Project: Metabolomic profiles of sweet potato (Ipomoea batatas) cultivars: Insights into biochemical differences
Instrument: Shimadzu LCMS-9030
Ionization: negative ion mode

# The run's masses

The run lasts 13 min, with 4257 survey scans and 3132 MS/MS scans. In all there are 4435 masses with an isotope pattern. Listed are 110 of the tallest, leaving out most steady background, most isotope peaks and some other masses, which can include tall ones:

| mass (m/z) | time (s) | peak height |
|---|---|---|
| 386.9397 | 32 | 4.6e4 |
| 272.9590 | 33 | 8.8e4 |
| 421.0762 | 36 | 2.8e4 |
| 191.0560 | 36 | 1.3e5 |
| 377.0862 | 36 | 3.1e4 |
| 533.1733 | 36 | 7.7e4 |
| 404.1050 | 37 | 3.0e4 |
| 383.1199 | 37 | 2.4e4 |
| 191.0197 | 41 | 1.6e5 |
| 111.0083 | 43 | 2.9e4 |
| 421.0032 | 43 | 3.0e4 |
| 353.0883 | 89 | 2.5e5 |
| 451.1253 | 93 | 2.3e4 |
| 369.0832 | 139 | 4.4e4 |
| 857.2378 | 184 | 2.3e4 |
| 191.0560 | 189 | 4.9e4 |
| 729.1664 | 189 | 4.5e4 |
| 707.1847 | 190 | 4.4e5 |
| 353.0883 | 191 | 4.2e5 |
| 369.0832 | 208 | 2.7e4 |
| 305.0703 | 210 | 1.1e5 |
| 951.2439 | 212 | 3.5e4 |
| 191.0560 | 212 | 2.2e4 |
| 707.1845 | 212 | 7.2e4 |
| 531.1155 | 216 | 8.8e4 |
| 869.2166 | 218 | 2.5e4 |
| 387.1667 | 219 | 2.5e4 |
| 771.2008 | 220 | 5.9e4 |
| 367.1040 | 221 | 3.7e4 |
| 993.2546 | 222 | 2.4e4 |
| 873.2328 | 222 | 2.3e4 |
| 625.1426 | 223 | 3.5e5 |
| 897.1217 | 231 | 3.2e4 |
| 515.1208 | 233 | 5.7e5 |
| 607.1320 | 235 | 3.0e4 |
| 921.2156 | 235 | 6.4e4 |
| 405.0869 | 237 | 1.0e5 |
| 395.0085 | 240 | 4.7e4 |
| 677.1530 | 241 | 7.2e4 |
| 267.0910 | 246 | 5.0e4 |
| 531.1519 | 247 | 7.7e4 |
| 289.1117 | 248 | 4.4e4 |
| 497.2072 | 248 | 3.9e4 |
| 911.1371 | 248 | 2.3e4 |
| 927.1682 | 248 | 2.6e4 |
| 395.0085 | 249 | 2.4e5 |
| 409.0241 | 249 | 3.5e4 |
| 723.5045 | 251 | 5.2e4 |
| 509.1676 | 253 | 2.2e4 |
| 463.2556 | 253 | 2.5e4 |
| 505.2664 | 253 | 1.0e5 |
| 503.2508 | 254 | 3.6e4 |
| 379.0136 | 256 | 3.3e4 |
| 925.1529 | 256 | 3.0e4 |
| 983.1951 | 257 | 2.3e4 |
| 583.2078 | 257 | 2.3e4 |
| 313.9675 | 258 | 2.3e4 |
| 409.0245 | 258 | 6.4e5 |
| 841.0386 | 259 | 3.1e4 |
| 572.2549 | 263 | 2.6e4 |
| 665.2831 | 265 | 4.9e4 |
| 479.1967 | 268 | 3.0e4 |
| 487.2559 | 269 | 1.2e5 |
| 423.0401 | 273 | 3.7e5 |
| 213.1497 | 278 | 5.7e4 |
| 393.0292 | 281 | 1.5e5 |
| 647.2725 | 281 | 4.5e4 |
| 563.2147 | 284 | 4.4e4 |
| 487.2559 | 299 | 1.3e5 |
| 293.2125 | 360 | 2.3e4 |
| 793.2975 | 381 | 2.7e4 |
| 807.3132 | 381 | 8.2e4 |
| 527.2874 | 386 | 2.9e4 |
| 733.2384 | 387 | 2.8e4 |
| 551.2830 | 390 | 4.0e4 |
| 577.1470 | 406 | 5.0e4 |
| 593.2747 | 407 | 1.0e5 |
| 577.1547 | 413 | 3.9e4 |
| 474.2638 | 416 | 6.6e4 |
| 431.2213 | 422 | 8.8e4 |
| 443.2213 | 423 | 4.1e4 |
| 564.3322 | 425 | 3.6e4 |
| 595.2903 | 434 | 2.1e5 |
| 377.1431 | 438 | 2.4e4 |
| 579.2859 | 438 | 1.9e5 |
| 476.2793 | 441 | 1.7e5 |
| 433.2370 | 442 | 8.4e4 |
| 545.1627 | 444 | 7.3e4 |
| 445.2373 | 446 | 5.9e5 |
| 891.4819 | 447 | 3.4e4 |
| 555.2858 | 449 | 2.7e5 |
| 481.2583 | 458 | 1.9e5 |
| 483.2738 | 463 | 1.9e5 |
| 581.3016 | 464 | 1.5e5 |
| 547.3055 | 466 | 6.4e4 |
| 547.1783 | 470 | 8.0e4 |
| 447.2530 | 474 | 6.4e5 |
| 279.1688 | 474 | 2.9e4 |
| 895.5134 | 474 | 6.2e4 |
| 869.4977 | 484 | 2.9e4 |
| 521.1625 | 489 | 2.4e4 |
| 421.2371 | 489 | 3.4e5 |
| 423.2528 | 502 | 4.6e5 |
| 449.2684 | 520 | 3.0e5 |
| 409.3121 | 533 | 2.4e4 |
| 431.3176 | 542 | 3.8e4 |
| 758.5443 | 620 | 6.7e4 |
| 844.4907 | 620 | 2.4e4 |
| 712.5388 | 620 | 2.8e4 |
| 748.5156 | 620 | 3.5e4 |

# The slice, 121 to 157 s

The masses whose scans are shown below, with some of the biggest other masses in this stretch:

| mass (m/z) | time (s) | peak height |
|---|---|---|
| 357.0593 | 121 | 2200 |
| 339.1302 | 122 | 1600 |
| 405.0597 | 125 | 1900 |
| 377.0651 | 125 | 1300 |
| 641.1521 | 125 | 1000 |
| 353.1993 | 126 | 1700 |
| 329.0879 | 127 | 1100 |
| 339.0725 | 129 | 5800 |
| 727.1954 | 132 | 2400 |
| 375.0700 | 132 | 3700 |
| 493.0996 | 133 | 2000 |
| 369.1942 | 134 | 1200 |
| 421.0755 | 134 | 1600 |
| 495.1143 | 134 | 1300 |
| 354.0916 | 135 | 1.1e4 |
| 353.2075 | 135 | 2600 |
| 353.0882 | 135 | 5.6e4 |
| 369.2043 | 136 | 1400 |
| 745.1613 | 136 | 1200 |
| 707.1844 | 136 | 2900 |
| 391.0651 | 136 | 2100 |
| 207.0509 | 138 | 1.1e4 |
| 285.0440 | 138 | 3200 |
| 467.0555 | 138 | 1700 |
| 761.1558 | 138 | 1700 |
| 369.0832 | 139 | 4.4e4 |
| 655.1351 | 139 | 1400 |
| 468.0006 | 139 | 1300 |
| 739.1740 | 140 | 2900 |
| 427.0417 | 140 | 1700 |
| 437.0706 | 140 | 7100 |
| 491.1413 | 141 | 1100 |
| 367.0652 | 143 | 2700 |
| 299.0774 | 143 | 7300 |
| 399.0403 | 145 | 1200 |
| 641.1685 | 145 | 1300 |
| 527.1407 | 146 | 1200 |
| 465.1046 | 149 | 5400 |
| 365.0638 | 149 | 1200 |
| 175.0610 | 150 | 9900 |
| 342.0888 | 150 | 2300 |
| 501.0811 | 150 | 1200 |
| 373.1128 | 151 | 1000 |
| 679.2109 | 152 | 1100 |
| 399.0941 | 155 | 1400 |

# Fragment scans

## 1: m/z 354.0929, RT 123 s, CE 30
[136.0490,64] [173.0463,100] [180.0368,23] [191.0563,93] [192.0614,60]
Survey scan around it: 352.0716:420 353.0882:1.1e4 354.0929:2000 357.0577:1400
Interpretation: The ion is C16H17O9-. What was isolated is the M+1 isotope of that ion.

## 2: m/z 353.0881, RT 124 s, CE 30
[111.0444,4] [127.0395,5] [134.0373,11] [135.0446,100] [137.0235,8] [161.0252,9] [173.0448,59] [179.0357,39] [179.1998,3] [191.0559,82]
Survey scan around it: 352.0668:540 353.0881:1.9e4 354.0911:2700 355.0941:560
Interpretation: The ion is C16H17O9-. Likely class: Cinnamic acids and derivatives.
Fragment ions: 111.0444 C6H7O2-; 127.0395 C6H7O3-; 134.0373 C8H6O2-•; 135.0446 C8H7O2-; 137.0235 C7H5O3-; 161.0252 C9H5O3-; 173.0448 C7H9O5-; 179.0357 C9H7O4-; 191.0559 C7H11O6-

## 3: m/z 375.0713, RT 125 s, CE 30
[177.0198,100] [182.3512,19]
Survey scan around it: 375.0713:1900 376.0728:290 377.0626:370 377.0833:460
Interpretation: [M+Na-2H]- of C16H18O9; best candidate, uncertain: Cryptochlorogenic acid, O=C(C=Cc1ccc(O)c(O)c1)OC1C(O)CC(O)(C(=O)O)CC1O. Likely class: Organooxygen compounds. Another ion of the same compound would help confirm this.
Fragment ions: 177.0198 C9H5O4-

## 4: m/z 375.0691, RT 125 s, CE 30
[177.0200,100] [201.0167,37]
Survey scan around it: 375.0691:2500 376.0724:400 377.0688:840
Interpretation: [M+Na-2H]- of C16H18O9; best candidate, uncertain: Cryptochlorogenic acid, O=C(C=Cc1ccc(O)c(O)c1)OC1C(O)CC(O)(C(=O)O)CC1O. Another ion of the same compound would help confirm this.
Fragment ions: 177.0200 C9H5O4-; 201.0167 C9H6NaO4-

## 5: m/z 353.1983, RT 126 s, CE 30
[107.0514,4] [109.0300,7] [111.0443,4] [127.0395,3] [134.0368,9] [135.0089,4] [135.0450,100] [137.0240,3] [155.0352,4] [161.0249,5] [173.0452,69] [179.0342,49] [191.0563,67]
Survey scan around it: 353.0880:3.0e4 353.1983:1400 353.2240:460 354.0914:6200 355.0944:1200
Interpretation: Tentative formulas, best first: C19H29O6- 0.88. Top candidate: [M-H]- of C19H30O6. Assuming C19H29O6-: assigned ions: 191.0563 C7H11O6-, 179.0342 C9H7O4-, 173.0452 C7H9O5-, 161.0249 C9H5O3-, 135.0450 C8H7O2-, 109.0300 C6H5O2-. The spectrum may be mixed.

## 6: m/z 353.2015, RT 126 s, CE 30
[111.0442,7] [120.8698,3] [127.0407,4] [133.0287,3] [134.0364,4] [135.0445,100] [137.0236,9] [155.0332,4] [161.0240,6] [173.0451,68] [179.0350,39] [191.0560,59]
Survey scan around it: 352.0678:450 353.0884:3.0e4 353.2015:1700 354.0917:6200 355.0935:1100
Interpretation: Tentative formulas, best first: C16H33O6S- 0.76. Top candidate: [M-H]- of C16H34O6S. Assuming C16H33O6S-: fragment formulas: 191.0560 C7H11O6-, 173.0451 C7H9O5-, 137.0236 C7H5O3-, 135.0445 C8H7O2-, 111.0442 C6H7O2-. The spectrum may be mixed.

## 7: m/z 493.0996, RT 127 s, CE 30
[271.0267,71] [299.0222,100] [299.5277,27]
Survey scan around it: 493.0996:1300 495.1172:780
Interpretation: Tentative composition C22H21O13-. This scan alone may not settle the call.

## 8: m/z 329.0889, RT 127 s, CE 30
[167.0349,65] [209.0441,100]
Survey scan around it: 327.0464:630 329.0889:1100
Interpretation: Ion C14H17O9-, likely [M-H]- of C14H18O9; structure open.
Ranked candidates for C14H18O9 [M-H]-: Eucalmainoside C, Cc1c(O)cc(O)c(C=O)c1OC1OC(CO)C(O)C(O)C1O, p=7%; Myrciaphenone A, CC(=O)c1c(O)cc(O)cc1OC1OC(CO)C(O)C(O)C1O, p=5%; something else, p=88%
Fragment ions: 167.0349 C8H7O4-; 209.0441 C10H9O5-

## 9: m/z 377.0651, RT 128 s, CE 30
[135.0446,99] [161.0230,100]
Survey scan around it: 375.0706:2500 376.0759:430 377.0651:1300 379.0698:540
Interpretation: Tentative composition C15H18ClO9-. Another ion of the same compound would help confirm this.

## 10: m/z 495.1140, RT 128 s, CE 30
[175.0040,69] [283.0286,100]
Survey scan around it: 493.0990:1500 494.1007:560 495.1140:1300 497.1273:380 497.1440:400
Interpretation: The ion is C22H23O13-. This scan alone may not settle the call.

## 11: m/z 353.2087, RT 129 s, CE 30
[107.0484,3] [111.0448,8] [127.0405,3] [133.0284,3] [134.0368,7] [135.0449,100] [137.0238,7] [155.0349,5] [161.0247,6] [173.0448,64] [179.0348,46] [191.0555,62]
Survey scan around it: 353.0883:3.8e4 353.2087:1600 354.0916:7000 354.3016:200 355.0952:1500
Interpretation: Tentative formulas, best first: C16H34O6P- 0.32. The spectrum may be mixed.

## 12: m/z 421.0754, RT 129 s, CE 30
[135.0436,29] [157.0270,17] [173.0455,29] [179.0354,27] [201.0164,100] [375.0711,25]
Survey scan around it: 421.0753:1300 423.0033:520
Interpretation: Tentative composition C17H18NaO11-. Another ion of the same compound would help confirm this.
Fragment ions: 157.0270 C8H6NaO2-; 173.0455 C7H9O5-; 179.0354 C9H7O4-; 201.0164 C9H6NaO4-; 375.0711 C16H16NaO9- loss of CH2O2

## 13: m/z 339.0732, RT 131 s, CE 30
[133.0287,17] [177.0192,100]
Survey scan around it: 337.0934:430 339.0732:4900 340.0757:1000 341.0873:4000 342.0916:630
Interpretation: Tentatively Esculin, O=c1ccc2cc(OC3OC(CO)C(O)C(O)C3O)c(O)cc2o1 or a related isomer (C15H16O9, [M-H]-). Likely class: Coumarins and derivatives.
Fragment ions: 133.0287 C8H5O2-; 177.0192 C9H5O4-

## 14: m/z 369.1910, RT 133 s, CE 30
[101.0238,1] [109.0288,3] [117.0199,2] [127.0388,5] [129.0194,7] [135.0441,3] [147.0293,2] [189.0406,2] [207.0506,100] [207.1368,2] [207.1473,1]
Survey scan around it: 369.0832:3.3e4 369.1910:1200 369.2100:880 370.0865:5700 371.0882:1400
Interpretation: Small ions: 129.0194 C5H5O4-. Tentative formulas, best first: C13H30N4O6P- 0.12. The spectrum may be mixed.

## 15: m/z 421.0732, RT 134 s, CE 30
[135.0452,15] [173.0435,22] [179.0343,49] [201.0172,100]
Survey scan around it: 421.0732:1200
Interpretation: Tentative composition C17H18NaO11-. Another ion of the same compound would help confirm this.
Fragment ions: 135.0452 C8H7O2-; 173.0435 C5H10NaO5-; 179.0343 C9H7O4-; 201.0172 C9H6NaO4-

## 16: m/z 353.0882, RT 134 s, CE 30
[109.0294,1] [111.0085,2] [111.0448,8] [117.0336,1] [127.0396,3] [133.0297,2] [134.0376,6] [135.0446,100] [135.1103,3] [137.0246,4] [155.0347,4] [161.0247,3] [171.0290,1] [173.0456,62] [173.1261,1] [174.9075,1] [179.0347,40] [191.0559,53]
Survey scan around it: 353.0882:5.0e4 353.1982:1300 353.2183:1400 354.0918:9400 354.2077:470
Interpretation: The ion is C16H17O9-.
Fragment ions: 111.0448 C6H7O2-; 135.0446 C8H7O2-; 137.0246 C7H5O3-; 155.0347 C7H7O4-; 173.0456 C7H9O5-; 179.0347 C9H7O4-; 191.0559 C7H11O6-

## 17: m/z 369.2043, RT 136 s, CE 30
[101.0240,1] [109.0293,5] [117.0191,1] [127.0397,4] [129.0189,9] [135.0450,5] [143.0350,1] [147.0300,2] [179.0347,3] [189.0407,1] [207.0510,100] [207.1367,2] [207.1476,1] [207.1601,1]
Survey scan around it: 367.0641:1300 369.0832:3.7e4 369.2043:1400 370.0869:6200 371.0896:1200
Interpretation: Tentative formulas, best first: C16H34O7P- 0.56. Top candidate: [M-H]- of C16H35O7P. Assuming C16H34O7P-: assigned ions: 135.0450 C8H7O2-, 129.0189 C5H5O4-, 127.0397 C6H7O3-, 109.0293 C6H5O2-. The spectrum may be mixed.

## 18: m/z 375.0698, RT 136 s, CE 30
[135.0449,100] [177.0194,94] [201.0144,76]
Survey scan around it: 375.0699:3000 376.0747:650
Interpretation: Likely Chlorogenic Acid, O=C(C=Cc1ccc(O)c(O)c1)OC1CC(O)(C(=O)O)CC(O)C1O (C16H18O9, [M+Na-2H]-). Another ion of the same compound would help confirm this.
Fragment ions: 135.0449 C8H7O2- from *C=Cc1ccc(O)c(O)c1; 177.0194 C9H5O4- from *OC(=O)C=Cc1ccc(O)c(O)c1

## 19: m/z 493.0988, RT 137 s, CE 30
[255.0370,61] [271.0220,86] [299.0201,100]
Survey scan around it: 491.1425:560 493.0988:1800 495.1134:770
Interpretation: Tentative composition C22H21O13-. This scan alone may not settle the call.

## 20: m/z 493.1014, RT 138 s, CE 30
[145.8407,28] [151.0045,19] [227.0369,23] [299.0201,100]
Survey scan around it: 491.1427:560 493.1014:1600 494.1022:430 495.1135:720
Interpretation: Tentative composition C22H21O13-. This scan alone may not settle the call.

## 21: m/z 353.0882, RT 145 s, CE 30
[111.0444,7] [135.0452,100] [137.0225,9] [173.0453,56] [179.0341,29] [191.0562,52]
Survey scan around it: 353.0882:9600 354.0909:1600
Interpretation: The ion is C16H17O9-.
Fragment ions: 111.0444 C6H7O2-; 135.0452 C8H7O2-; 173.0453 C7H9O5-; 179.0341 C9H7O4-; 191.0562 C7H11O6-

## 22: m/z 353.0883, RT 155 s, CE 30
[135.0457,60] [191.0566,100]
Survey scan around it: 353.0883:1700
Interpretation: Likely Chlorogenic Acid, O=C(C=Cc1ccc(O)c(O)c1)OC1CC(O)(C(=O)O)CC(O)C1O (C16H18O9, [M-H]-).
Ranked candidates for C16H18O9 [M-H]-: Chlorogenic Acid, O=C(C=Cc1ccc(O)c(O)c1)OC1CC(O)(C(=O)O)CC(O)C1O, p=84%; Cryptochlorogenic acid, O=C(C=Cc1ccc(O)c(O)c1)OC1C(O)CC(O)(C(=O)O)CC1O, p=4%; something else, p=12%
Fragment ions: 135.0457 C8H7O2- from *C=Cc1ccc(O)c(O)c1; 191.0566 C7H11O6- quinate

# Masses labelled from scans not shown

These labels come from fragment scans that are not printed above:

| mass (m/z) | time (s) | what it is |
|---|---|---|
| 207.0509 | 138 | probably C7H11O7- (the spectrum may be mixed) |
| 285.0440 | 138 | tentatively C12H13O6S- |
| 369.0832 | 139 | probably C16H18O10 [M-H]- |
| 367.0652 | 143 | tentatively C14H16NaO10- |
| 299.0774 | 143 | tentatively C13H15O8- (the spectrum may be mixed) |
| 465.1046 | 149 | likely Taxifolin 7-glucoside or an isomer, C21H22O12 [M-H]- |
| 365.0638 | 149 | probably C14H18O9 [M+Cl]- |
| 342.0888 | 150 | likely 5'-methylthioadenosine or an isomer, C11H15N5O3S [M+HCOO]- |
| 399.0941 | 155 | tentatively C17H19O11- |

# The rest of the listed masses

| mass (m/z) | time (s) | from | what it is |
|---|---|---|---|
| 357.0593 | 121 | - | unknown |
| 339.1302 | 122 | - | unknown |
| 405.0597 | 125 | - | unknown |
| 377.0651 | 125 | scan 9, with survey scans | probably an isotope peak of 375.0700, and not the ion that its scan alone suggests |
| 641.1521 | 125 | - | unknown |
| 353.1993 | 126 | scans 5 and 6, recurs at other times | unknown (perhaps background, or a peak's tail) |
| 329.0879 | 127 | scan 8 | probably C14H18O9 [M-H]- |
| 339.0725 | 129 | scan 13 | tentatively Esculin or an isomer, C15H16O9 [M-H]- |
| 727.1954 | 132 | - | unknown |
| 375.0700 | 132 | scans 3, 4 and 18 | likely Chlorogenic Acid, C16H18O9 [M+Na-2H]- |
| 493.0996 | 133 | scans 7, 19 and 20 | tentatively C22H21O13- |
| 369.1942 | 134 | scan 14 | unknown |
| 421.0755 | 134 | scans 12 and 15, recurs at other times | tentatively C17H18NaO11- (perhaps background, or a peak's tail) |
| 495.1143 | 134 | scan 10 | probably C22H23O13- |
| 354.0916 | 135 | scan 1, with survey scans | probably an isotope peak of 353.0882 |
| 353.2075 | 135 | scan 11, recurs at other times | unknown (perhaps background, or a peak's tail) |
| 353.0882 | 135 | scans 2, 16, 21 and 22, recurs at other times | likely Chlorogenic Acid, C16H18O9 [M-H]- (perhaps background, or a peak's tail) |
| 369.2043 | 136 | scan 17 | unknown |
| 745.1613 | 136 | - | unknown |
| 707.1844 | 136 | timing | probably [2M-H]- of the molecule that gives 375.0700 (likely Chlorogenic Acid) |
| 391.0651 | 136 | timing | probably [M+Na-2H]- of the molecule that gives 369.0832 (C16H18O10) |
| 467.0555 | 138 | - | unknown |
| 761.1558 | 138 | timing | probably [2M+Na-2H]- of the molecule that gives 369.0832 (C16H18O10) |
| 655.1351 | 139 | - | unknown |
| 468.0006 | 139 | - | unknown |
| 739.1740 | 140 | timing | probably [2M-H]- of the molecule that gives 369.0832 (C16H18O10) |
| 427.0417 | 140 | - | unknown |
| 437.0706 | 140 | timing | probably [M-H+HCOONa]- of the molecule that gives 369.0832 (C16H18O10) |
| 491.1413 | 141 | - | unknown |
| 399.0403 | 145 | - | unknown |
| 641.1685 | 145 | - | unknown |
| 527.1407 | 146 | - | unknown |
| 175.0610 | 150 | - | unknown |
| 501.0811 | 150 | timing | probably [M+Cl]- of the molecule that gives 465.1046 (likely Taxifolin 7-glucoside or an isomer) |
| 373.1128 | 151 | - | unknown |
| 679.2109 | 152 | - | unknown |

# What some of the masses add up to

- At 132 s, 2 masses probably come from one molecule, likely Chlorogenic Acid (C16H18O9): 375.0700 [M+Na-2H]- and 707.1844 [2M-H]-.
- At 139 s, 5 masses probably come from one molecule, C16H18O10: 369.0832 [M-H]-, 391.0651 [M+Na-2H]-, 437.0706 [M-H+HCOONa]-, 739.1740 [2M-H]- and 761.1558 [2M+Na-2H]-.
- At 149 s, 2 masses probably come from one molecule, likely Taxifolin 7-glucoside or an isomer (C21H22O12): 465.1046 [M-H]- and 501.0811 [M+Cl]-.